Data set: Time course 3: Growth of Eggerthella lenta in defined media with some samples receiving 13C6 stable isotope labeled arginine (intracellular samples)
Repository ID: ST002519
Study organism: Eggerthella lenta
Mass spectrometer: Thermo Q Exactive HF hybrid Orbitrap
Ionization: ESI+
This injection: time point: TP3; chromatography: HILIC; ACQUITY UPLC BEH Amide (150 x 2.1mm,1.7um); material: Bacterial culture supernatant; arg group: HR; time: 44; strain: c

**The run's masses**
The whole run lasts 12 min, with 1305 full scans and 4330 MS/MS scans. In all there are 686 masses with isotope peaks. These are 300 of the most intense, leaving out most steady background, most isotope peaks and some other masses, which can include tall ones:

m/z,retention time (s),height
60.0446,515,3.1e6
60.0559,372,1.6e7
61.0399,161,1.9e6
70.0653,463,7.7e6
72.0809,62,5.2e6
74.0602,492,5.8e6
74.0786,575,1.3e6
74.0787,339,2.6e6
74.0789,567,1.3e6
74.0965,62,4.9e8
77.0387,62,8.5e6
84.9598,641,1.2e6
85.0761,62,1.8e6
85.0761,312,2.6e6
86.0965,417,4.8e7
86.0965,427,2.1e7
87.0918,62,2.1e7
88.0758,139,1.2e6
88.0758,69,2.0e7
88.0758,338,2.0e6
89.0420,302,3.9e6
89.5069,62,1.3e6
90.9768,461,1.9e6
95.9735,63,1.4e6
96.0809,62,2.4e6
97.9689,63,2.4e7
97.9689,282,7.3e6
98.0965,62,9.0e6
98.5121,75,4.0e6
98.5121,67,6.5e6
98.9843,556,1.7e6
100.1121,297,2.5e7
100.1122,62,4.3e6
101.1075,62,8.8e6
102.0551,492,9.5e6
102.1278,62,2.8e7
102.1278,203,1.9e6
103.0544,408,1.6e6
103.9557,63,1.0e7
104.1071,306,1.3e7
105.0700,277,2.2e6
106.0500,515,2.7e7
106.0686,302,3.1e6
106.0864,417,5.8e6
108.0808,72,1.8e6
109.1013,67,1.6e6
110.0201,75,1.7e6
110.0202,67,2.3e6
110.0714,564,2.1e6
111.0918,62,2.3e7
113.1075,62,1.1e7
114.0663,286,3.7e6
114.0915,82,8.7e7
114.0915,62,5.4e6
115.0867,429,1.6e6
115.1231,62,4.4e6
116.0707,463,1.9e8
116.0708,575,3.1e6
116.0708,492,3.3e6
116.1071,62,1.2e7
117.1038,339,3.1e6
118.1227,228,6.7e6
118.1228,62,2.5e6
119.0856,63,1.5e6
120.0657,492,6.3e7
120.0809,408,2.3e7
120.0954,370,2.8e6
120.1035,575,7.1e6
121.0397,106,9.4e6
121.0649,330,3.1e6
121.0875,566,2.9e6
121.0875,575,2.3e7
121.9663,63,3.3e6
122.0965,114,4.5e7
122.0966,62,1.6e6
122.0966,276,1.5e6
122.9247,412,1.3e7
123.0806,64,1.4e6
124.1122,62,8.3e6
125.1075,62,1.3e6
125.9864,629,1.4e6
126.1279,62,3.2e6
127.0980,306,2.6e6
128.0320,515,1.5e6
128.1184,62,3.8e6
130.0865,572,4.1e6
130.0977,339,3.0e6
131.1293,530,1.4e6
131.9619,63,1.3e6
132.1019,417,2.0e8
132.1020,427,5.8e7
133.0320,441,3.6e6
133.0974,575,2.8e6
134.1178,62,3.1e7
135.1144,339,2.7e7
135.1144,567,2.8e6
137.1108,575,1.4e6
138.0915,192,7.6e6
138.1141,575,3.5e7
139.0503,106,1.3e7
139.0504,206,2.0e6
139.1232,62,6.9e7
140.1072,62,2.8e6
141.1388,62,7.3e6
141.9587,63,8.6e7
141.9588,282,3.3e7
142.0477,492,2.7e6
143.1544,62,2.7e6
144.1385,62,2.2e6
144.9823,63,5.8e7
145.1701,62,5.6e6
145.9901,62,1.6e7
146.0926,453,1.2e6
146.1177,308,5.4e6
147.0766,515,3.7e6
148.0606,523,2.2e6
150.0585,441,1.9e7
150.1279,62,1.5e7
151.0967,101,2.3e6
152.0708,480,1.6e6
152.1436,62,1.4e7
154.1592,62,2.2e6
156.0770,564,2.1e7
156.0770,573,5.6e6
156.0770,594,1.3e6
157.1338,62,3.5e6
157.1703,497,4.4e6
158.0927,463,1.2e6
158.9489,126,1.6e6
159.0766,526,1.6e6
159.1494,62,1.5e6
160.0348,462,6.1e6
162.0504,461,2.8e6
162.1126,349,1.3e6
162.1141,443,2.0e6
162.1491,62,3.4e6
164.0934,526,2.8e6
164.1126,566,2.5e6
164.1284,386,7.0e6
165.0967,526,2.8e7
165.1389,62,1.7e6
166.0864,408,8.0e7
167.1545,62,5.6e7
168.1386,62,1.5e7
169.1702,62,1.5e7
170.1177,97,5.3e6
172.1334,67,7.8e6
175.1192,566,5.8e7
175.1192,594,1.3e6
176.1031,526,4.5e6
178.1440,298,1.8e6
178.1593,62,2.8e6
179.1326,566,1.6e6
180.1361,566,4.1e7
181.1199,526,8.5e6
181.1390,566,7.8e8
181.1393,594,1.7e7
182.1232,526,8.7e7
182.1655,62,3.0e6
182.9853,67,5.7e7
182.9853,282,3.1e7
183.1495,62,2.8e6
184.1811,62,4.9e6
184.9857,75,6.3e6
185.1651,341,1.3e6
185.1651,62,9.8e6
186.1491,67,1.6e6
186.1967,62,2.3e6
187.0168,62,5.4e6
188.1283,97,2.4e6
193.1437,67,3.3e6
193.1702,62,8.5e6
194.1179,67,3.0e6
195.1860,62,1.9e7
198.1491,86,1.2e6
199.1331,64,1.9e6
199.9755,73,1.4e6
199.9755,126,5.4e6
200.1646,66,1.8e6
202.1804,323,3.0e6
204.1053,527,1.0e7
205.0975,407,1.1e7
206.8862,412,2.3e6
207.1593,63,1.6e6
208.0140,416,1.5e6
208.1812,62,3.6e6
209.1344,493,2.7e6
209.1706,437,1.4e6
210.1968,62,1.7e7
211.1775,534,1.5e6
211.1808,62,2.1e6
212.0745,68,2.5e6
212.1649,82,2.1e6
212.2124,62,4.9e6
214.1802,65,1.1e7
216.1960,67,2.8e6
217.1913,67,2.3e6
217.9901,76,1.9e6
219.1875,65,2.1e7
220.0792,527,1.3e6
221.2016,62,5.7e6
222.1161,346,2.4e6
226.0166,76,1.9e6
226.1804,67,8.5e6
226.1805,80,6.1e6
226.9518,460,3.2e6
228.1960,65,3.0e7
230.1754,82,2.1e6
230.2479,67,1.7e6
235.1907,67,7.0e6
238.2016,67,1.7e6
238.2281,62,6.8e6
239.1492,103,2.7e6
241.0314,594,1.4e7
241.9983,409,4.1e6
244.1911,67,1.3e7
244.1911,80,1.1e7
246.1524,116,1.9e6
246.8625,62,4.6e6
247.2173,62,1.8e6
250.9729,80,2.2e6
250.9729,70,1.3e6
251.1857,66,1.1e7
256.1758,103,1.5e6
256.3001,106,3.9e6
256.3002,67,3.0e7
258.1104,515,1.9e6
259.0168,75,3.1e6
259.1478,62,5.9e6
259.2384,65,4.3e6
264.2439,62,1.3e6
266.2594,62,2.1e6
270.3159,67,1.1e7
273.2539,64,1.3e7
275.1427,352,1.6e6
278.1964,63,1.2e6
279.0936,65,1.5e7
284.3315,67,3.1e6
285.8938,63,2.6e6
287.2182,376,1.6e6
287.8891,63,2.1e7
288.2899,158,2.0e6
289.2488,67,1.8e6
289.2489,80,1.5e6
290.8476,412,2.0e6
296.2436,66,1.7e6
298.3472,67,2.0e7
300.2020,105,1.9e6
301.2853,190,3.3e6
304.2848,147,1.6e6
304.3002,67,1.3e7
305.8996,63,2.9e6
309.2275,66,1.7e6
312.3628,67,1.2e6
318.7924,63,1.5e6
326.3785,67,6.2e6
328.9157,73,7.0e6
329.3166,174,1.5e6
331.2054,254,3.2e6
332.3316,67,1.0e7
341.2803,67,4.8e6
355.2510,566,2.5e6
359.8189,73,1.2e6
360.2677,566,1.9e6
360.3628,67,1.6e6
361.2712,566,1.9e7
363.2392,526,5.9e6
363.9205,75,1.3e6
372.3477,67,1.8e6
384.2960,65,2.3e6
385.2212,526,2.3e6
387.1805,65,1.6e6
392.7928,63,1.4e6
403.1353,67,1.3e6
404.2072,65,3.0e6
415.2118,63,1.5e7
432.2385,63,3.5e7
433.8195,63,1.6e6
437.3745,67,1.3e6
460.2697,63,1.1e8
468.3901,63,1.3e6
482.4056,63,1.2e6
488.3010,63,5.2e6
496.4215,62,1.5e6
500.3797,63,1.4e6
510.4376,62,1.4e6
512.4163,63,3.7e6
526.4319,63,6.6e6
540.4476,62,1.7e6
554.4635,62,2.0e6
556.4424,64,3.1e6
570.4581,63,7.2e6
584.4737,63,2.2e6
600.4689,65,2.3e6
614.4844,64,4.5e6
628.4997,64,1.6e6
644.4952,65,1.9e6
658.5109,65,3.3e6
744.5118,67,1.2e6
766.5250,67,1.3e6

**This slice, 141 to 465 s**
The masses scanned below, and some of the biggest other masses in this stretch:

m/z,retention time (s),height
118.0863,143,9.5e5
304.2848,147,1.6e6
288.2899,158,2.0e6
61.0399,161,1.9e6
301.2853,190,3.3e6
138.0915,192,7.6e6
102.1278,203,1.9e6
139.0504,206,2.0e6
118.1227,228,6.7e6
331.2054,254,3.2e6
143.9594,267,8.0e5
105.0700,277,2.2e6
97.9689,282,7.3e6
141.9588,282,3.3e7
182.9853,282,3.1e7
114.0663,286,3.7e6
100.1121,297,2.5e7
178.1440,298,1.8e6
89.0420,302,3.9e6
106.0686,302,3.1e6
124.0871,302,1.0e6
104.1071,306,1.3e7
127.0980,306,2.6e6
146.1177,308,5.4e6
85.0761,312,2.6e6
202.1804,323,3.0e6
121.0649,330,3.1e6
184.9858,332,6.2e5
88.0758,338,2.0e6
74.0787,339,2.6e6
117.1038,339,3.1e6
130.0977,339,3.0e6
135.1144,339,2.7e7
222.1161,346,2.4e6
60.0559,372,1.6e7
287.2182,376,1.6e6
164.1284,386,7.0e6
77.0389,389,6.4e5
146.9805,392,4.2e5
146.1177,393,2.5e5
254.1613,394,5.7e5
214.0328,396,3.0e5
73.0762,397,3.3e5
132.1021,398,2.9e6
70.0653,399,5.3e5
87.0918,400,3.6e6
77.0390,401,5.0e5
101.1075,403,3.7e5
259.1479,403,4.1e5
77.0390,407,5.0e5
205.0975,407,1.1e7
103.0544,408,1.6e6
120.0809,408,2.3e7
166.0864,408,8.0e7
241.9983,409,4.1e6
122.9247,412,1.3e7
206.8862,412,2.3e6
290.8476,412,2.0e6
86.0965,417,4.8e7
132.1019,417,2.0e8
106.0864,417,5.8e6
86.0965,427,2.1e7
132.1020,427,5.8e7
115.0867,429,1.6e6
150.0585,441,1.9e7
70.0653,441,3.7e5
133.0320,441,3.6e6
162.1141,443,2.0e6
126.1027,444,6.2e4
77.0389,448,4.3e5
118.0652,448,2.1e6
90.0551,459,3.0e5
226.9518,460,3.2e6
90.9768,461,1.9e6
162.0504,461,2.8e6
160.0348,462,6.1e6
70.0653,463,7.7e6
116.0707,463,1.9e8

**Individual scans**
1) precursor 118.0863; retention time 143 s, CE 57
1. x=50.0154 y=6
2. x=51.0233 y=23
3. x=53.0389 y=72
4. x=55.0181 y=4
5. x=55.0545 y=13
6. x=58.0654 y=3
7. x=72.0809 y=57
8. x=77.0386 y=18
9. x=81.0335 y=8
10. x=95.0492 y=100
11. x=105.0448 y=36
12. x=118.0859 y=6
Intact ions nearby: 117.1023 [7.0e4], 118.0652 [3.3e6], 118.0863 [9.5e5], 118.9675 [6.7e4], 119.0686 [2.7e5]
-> Composition C5H12NO2+; not identified further. Estimated probability 1.00. Class: Carboxylic acids and derivatives. The spectrum may be mixed.
Fragment ions:
- 51.0233 = C4H3+
- 53.0389 = C4H5+
- 55.0181 = C3H3O+
- 55.0545 = C4H7+ loss of CH5NO2
- 72.0809 = C4H10N+ loss of CH2O2
- 118.0859 = C5H12NO2+ (precursor)

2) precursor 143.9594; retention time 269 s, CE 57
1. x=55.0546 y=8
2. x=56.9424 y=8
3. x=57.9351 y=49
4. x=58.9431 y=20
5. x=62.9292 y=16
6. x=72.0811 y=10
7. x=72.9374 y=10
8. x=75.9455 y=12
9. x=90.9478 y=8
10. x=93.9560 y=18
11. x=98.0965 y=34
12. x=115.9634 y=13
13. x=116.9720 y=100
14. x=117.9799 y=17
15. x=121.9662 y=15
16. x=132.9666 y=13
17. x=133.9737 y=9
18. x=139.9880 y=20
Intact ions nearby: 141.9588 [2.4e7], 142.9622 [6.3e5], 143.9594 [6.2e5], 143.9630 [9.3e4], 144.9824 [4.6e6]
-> Reads as inorganic or metal-containing ion. Estimated probability 0.80.

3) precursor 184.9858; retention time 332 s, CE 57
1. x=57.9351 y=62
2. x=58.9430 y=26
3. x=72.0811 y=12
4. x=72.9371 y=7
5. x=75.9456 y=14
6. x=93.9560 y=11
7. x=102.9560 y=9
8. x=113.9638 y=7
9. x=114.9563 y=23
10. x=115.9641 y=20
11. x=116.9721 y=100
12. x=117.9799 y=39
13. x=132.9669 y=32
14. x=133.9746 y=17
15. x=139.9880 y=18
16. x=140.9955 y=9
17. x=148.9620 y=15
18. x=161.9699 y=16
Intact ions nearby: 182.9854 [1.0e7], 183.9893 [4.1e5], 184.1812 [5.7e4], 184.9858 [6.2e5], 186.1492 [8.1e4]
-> Reads as inorganic or metal-containing ion. Estimated probability 0.80.

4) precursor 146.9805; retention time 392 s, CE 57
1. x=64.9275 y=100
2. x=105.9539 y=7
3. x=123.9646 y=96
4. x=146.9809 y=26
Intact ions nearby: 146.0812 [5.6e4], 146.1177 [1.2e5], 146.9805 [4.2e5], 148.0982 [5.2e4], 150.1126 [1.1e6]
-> Reads as inorganic or metal-containing ion. Estimated probability 0.80.

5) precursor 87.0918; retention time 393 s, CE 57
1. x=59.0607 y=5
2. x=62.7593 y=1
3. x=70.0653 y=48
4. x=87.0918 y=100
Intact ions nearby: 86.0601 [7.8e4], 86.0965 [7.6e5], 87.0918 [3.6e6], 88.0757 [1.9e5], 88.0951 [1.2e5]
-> Tentatively Piperazine, C1CNCCN1 (C4H10N2, [M+H]+). Estimated probability 0.69.
Possible structures for C4H10N2 [M+H]+ (probability):
- Piperazine, C1CNCCN1: 0.69
- pyrrolidin-3-amine, NC1CCNC1: 0.04
- none of these: 0.27
Fragment ions:
- 59.0607 = C2H7N2+ loss of C2H4
- 70.0653 = C4H8N+ loss of NH3
- 87.0918 = C4H11N2+ (precursor)

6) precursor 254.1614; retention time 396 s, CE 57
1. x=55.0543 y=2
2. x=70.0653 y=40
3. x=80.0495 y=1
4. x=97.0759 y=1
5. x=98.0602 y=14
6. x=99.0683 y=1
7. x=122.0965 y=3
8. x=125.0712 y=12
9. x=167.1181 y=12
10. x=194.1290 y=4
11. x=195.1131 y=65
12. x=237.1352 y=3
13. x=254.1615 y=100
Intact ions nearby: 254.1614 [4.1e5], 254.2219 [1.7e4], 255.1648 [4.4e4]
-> [M+H]+ of C11H19N5O2; a weak lead is Verpacamide A, NC(N)=NCCCC1NC(=O)C2CCCN2C1=O or something close to it. Estimated probability 0.68. Class: Carboxylic acids and derivatives.
Fragment ions:
- 70.0653 = C4H8N+ loss of C7H12N4O2
- 98.0602 = C5H8NO+ loss of C6H12N4O
- 122.0965 = C8H12N+ loss of C3H8N4O2
- 125.0712 = C6H9N2O+ loss of C5H11N3O
- 167.1181 = C9H15N2O+ loss of C2H5N3O
- 194.1290 = C10H16N3O+ loss of CH4N2O
- 195.1131 = C10H15N2O2+ loss of CH5N3
- 237.1352 = C11H17N4O2+ loss of NH3
- 254.1615 = C11H20N5O2+ (precursor)

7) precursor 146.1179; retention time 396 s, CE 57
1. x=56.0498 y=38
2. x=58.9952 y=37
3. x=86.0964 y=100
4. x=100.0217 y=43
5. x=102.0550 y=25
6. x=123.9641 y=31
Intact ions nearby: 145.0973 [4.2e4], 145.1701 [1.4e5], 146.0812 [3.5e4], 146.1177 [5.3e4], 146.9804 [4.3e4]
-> Composition C7H16NO2+; not identified further. Estimated probability 0.99.
Fragment ions:
- 56.0498 = C3H6N+ loss of C4H10O2
- 86.0964 = C5H12N+ loss of C2H4O2
- 102.0550 = C4H8NO2+ loss of C3H8

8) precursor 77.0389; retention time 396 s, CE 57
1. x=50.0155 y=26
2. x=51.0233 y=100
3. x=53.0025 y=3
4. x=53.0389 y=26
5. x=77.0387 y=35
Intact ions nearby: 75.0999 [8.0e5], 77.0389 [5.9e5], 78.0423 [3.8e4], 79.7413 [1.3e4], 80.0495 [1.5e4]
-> Composition C6H5+; not identified further. May be an in-source fragment. Estimated probability 0.91.
Fragment ions:
- 50.0155 = C4H2+•
- 51.0233 = C4H3+ loss of C2H2
- 77.0387 = C6H5+ (precursor)

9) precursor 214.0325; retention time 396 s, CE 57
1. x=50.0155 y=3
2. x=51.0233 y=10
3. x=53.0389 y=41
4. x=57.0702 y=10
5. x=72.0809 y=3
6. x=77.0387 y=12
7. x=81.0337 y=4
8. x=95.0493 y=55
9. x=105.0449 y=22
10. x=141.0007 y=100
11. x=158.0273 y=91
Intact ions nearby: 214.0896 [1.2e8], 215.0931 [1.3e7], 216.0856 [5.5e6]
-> Formula: undetermined. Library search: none. The spectrum may be mixed.

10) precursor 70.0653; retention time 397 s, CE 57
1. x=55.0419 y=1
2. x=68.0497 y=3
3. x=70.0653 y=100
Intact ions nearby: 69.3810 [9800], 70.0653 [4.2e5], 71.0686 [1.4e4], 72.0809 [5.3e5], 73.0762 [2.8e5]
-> Composition C4H8N+; not identified further. May be an in-source fragment.

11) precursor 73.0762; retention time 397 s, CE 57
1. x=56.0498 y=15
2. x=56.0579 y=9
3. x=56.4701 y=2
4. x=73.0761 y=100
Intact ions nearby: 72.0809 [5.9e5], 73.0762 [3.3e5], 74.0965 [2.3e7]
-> Likely formula C3H8N2 ([M+H]+, ion C3H9N2+). This scan alone may not settle the call. Estimated probability 0.91.
Fragment ions:
- 56.0498 = C3H6N+ loss of NH3
- 73.0761 = C3H9N2+ (precursor)

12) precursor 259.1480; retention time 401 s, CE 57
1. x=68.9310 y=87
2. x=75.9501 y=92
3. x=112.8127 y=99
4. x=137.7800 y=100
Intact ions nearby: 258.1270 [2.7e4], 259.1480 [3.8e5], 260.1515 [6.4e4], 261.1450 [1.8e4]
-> Reads as inorganic or metal-containing ion. This scan alone may not settle the call. Estimated probability 0.78.

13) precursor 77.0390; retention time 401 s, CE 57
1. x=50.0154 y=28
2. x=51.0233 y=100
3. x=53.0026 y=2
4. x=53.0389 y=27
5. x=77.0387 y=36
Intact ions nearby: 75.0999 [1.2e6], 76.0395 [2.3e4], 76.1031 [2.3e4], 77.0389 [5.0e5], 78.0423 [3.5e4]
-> Composition C6H5+; not identified further. May be an in-source fragment. Estimated probability 0.91.
Fragment ions:
- 50.0154 = C4H2+•
- 51.0233 = C4H3+ loss of C2H2
- 77.0387 = C6H5+ (precursor)

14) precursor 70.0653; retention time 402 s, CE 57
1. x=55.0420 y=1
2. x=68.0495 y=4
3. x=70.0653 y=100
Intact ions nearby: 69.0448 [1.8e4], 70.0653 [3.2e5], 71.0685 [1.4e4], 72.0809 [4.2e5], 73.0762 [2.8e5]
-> Composition C4H8N+; not identified further.

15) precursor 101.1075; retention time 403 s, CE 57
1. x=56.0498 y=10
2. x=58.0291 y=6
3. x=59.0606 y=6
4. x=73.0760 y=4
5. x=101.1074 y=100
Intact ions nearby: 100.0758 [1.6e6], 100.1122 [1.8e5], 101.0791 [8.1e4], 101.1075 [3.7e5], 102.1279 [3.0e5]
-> Likely formula C5H12N2 ([M+H]+, ion C5H13N2+). Estimated probability 0.75. Class: Organonitrogen compounds.
Fragment ions:
- 56.0498 = C3H6N+ loss of C2H7N
- 59.0606 = C2H7N2+ loss of C3H6
- 73.0760 = C3H9N2+ loss of C2H4
- 101.1074 = C5H13N2+ (precursor)

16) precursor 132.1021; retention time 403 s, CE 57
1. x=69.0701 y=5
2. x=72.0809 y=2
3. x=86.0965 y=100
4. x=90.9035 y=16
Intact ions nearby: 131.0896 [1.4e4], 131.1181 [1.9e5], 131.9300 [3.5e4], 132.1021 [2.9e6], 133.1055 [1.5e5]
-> [M+H]+ of C6H13NO2; a weak lead is Leucine, CC(C)CC(N)C(=O)O or something close to it. Estimated probability 0.54.
Fragment ions:
- 69.0701 = C5H9+ loss of CH5NO2
- 86.0965 = C5H12N+ loss of CH2O2

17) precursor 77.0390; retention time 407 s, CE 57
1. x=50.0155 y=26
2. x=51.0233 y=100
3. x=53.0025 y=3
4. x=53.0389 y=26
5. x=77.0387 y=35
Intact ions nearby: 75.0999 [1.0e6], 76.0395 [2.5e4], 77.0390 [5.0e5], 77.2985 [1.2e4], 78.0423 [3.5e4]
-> Tentatively Phenol, Oc1ccccc1 (C6H6O, [M+H-H2O]+). Estimated probability 0.67.
Possible structures for C6H6O [M+H-H2O]+ (probability):
- Phenol, Oc1ccccc1: 0.67
- none of these: 0.33
Fragment ions:
- 50.0155 = C4H2+•
- 51.0233 = C4H3+ loss of C2H2
- 77.0387 = C6H5+ (precursor)

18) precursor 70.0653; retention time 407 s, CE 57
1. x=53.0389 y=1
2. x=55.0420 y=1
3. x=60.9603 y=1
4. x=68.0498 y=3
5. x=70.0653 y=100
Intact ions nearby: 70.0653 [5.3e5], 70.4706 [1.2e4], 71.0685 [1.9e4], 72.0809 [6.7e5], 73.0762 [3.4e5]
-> Composition C4H8N+; not identified further.

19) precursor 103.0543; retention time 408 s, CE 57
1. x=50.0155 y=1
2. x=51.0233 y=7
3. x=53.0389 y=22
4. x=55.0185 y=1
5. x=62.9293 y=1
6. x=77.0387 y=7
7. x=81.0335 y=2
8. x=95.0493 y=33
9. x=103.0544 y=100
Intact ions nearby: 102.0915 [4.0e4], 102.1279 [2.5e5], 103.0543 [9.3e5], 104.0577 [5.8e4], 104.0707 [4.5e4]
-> Composition C8H7+; not identified further. May be an in-source fragment. Estimated probability 1.00.
Fragment ions:
- 51.0233 = C4H3+ loss of C4H4
- 53.0389 = C4H5+ loss of C4H2
- 77.0387 = C6H5+ loss of C2H2
- 103.0544 = C8H7+ (precursor)

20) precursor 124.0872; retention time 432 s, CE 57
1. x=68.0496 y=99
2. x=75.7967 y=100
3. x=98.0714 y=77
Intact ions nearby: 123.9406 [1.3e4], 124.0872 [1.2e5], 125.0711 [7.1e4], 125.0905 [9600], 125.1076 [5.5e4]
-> Composition C6H10N3+; not identified further. Estimated probability 0.96.
Fragment ions:
- 68.0496 = C4H6N+ loss of C2H4N2
- 98.0714 = C4H8N3+ loss of C2H2

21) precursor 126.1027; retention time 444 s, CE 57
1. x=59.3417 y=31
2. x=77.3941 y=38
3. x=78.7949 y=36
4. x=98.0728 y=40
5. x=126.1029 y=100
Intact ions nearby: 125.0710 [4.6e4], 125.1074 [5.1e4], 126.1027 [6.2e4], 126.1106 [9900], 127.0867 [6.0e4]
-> Composition C6H12N3+; not identified further. This scan alone may not settle the call.

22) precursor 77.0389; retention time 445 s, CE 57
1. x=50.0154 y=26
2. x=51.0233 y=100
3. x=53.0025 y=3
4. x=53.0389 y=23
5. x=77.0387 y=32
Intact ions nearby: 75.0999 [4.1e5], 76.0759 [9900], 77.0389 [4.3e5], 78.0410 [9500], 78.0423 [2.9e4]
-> Composition C6H5+; not identified further. May be an in-source fragment. Estimated probability 0.91.
Fragment ions:
- 50.0154 = C4H2+•
- 51.0233 = C4H3+ loss of C2H2
- 77.0387 = C6H5+ (precursor)

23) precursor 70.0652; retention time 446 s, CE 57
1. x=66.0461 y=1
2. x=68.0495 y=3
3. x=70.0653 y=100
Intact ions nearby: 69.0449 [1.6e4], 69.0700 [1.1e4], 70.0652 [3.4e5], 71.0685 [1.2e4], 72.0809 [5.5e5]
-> Composition C4H8N+; not identified further.

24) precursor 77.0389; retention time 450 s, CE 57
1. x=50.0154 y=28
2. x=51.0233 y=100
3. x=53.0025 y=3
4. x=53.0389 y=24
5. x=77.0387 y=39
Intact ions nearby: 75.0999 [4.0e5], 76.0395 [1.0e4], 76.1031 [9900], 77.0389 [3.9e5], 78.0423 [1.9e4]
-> Composition C6H5+; not identified further. May be an in-source fragment. Estimated probability 0.91.
Fragment ions:
- 50.0154 = C4H2+•
- 51.0233 = C4H3+ loss of C2H2
- 77.0387 = C6H5+ (precursor)

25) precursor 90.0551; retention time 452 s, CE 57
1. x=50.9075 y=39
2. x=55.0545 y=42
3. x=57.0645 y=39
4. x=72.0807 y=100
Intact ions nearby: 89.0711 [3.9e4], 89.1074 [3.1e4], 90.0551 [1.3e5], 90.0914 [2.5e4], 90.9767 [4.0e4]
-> Ion formula probably C3H8NO2+. Some main peaks are unassigned, so the spectrum may be mixed.

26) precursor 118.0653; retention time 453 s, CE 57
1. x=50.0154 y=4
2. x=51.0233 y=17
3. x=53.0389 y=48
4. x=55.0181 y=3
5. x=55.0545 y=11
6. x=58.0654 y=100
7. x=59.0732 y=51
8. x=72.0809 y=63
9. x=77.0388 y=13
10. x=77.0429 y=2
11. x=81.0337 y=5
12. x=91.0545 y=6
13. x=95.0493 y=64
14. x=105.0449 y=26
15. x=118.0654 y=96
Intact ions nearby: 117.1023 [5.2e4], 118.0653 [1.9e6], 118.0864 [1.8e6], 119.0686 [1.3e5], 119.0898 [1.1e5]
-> Composition C8H8N+; not identified further.

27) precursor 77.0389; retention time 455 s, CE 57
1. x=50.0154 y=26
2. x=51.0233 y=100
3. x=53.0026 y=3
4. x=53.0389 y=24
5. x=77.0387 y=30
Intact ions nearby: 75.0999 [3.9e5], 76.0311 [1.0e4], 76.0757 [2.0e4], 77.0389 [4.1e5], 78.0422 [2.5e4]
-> Composition C6H5+; not identified further. May be an in-source fragment. Estimated probability 0.91.
Fragment ions:
- 50.0154 = C4H2+•
- 51.0233 = C4H3+ loss of C2H2
- 77.0387 = C6H5+ (precursor)

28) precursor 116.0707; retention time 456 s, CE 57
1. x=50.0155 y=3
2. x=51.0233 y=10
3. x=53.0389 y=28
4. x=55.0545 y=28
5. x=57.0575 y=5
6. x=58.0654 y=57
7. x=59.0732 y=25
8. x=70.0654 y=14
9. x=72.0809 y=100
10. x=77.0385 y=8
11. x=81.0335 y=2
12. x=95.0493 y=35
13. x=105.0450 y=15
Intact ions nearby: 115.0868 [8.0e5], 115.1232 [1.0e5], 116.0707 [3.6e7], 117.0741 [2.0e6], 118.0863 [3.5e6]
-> Likely formula C5H9NO2 ([M+H]+, ion C5H10NO2+). Estimated probability 0.72.
Fragment ions:
- 51.0233 = C4H3+
- 53.0389 = C4H5+ loss of CH5NO2
- 55.0545 = C4H7+ loss of CH3NO2
- 58.0654 = C3H8N+ loss of C2H2O2
- 70.0654 = C4H8N+ loss of CH2O2
- 72.0809 = C4H10N+ loss of CO2

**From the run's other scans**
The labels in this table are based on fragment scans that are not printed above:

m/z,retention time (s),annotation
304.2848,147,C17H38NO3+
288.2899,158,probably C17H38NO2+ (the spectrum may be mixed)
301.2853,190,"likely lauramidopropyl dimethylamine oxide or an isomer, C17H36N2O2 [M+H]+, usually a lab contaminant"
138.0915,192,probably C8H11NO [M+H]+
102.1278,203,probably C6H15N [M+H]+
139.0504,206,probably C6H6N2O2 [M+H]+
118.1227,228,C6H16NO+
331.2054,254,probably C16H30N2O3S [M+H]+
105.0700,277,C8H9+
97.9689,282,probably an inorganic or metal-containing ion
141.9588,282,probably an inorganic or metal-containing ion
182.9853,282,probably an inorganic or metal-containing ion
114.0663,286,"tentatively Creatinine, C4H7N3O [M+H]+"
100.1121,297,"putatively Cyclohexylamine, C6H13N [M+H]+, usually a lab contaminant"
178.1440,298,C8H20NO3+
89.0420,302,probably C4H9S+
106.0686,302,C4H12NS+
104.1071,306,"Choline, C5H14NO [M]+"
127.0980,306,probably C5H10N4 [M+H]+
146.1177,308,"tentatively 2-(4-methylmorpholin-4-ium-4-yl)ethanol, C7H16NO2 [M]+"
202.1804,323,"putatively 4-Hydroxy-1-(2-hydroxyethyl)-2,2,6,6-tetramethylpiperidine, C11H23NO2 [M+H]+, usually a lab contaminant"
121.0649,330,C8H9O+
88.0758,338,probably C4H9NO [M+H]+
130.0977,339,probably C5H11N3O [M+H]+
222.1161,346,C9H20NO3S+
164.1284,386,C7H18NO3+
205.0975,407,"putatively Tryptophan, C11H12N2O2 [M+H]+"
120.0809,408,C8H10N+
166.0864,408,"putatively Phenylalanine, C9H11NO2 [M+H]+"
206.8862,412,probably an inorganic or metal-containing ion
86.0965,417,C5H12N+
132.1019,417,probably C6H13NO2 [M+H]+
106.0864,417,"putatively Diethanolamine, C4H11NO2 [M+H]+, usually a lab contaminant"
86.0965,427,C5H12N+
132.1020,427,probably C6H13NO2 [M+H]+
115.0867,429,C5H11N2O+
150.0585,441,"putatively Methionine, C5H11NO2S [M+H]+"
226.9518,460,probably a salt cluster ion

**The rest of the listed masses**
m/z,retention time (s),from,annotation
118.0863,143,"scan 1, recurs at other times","C5H12NO2+ (the spectrum may be mixed) (perhaps background, or a peak's tail)"
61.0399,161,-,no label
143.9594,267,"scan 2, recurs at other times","probably an inorganic or metal-containing ion (perhaps background, or a peak's tail)"
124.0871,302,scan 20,C6H10N3+
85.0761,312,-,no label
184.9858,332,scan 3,probably an inorganic or metal-containing ion
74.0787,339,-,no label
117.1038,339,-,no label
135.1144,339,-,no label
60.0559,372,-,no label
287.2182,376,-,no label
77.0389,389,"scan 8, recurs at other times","C6H5+ (perhaps background, or a peak's tail)"
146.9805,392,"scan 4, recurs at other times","probably an inorganic or metal-containing ion (perhaps background, or a peak's tail)"
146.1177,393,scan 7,C7H16NO2+
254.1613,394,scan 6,"tentatively Verpacamide A or an isomer, C11H19N5O2 [M+H]+"
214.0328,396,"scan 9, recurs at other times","no label (perhaps background, or a peak's tail)"
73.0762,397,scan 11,probably C3H8N2 [M+H]+
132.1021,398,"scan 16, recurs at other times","tentatively Leucine or an isomer, C6H13NO2 [M+H]+ (perhaps background, or a peak's tail)"
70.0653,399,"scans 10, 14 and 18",probably C4H8N+
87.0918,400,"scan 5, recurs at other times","tentatively Piperazine, C4H10N2 [M+H]+ (perhaps background, or a peak's tail)"
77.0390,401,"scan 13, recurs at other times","C6H5+ (perhaps background, or a peak's tail)"
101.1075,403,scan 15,probably C5H12N2 [M+H]+
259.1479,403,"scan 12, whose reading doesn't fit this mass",no label
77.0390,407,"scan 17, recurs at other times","tentatively Phenol, C6H6O [M+H-H2O]+ (perhaps background, or a peak's tail)"
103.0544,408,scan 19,C8H7+
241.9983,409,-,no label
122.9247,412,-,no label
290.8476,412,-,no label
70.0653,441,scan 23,probably C4H8N+
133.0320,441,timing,probably [M+H-NH3]+ of the molecule that gives 150.0585 (putatively Methionine)
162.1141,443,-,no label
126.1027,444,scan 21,probably C6H12N3+
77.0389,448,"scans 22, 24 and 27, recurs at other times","C6H5+ (perhaps background, or a peak's tail)"
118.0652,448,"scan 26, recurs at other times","probably C8H8N+ (perhaps background, or a peak's tail)"
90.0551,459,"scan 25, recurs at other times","tentatively C3H8NO2+ (the spectrum may be mixed) (perhaps background, or a peak's tail)"
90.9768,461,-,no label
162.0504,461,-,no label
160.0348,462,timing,probably [M+2Na-H]+ of the molecule that gives 116.0707 (C5H9NO2)
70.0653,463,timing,probably an in-source fragment of the molecule that gives 116.0707 (C5H9NO2)
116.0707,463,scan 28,probably C5H9NO2 [M+H]+

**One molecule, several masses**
- At 441 s, 2 masses probably come from one molecule, putatively Methionine (C5H11NO2S): 150.0585 [M+H]+ and 133.0320 [M+H-NH3]+.
- At 463 s, 3 masses probably come from one molecule, C5H9NO2: 116.0707 [M+H]+, 160.0348 [M+2Na-H]+ and 70.0653 fragment.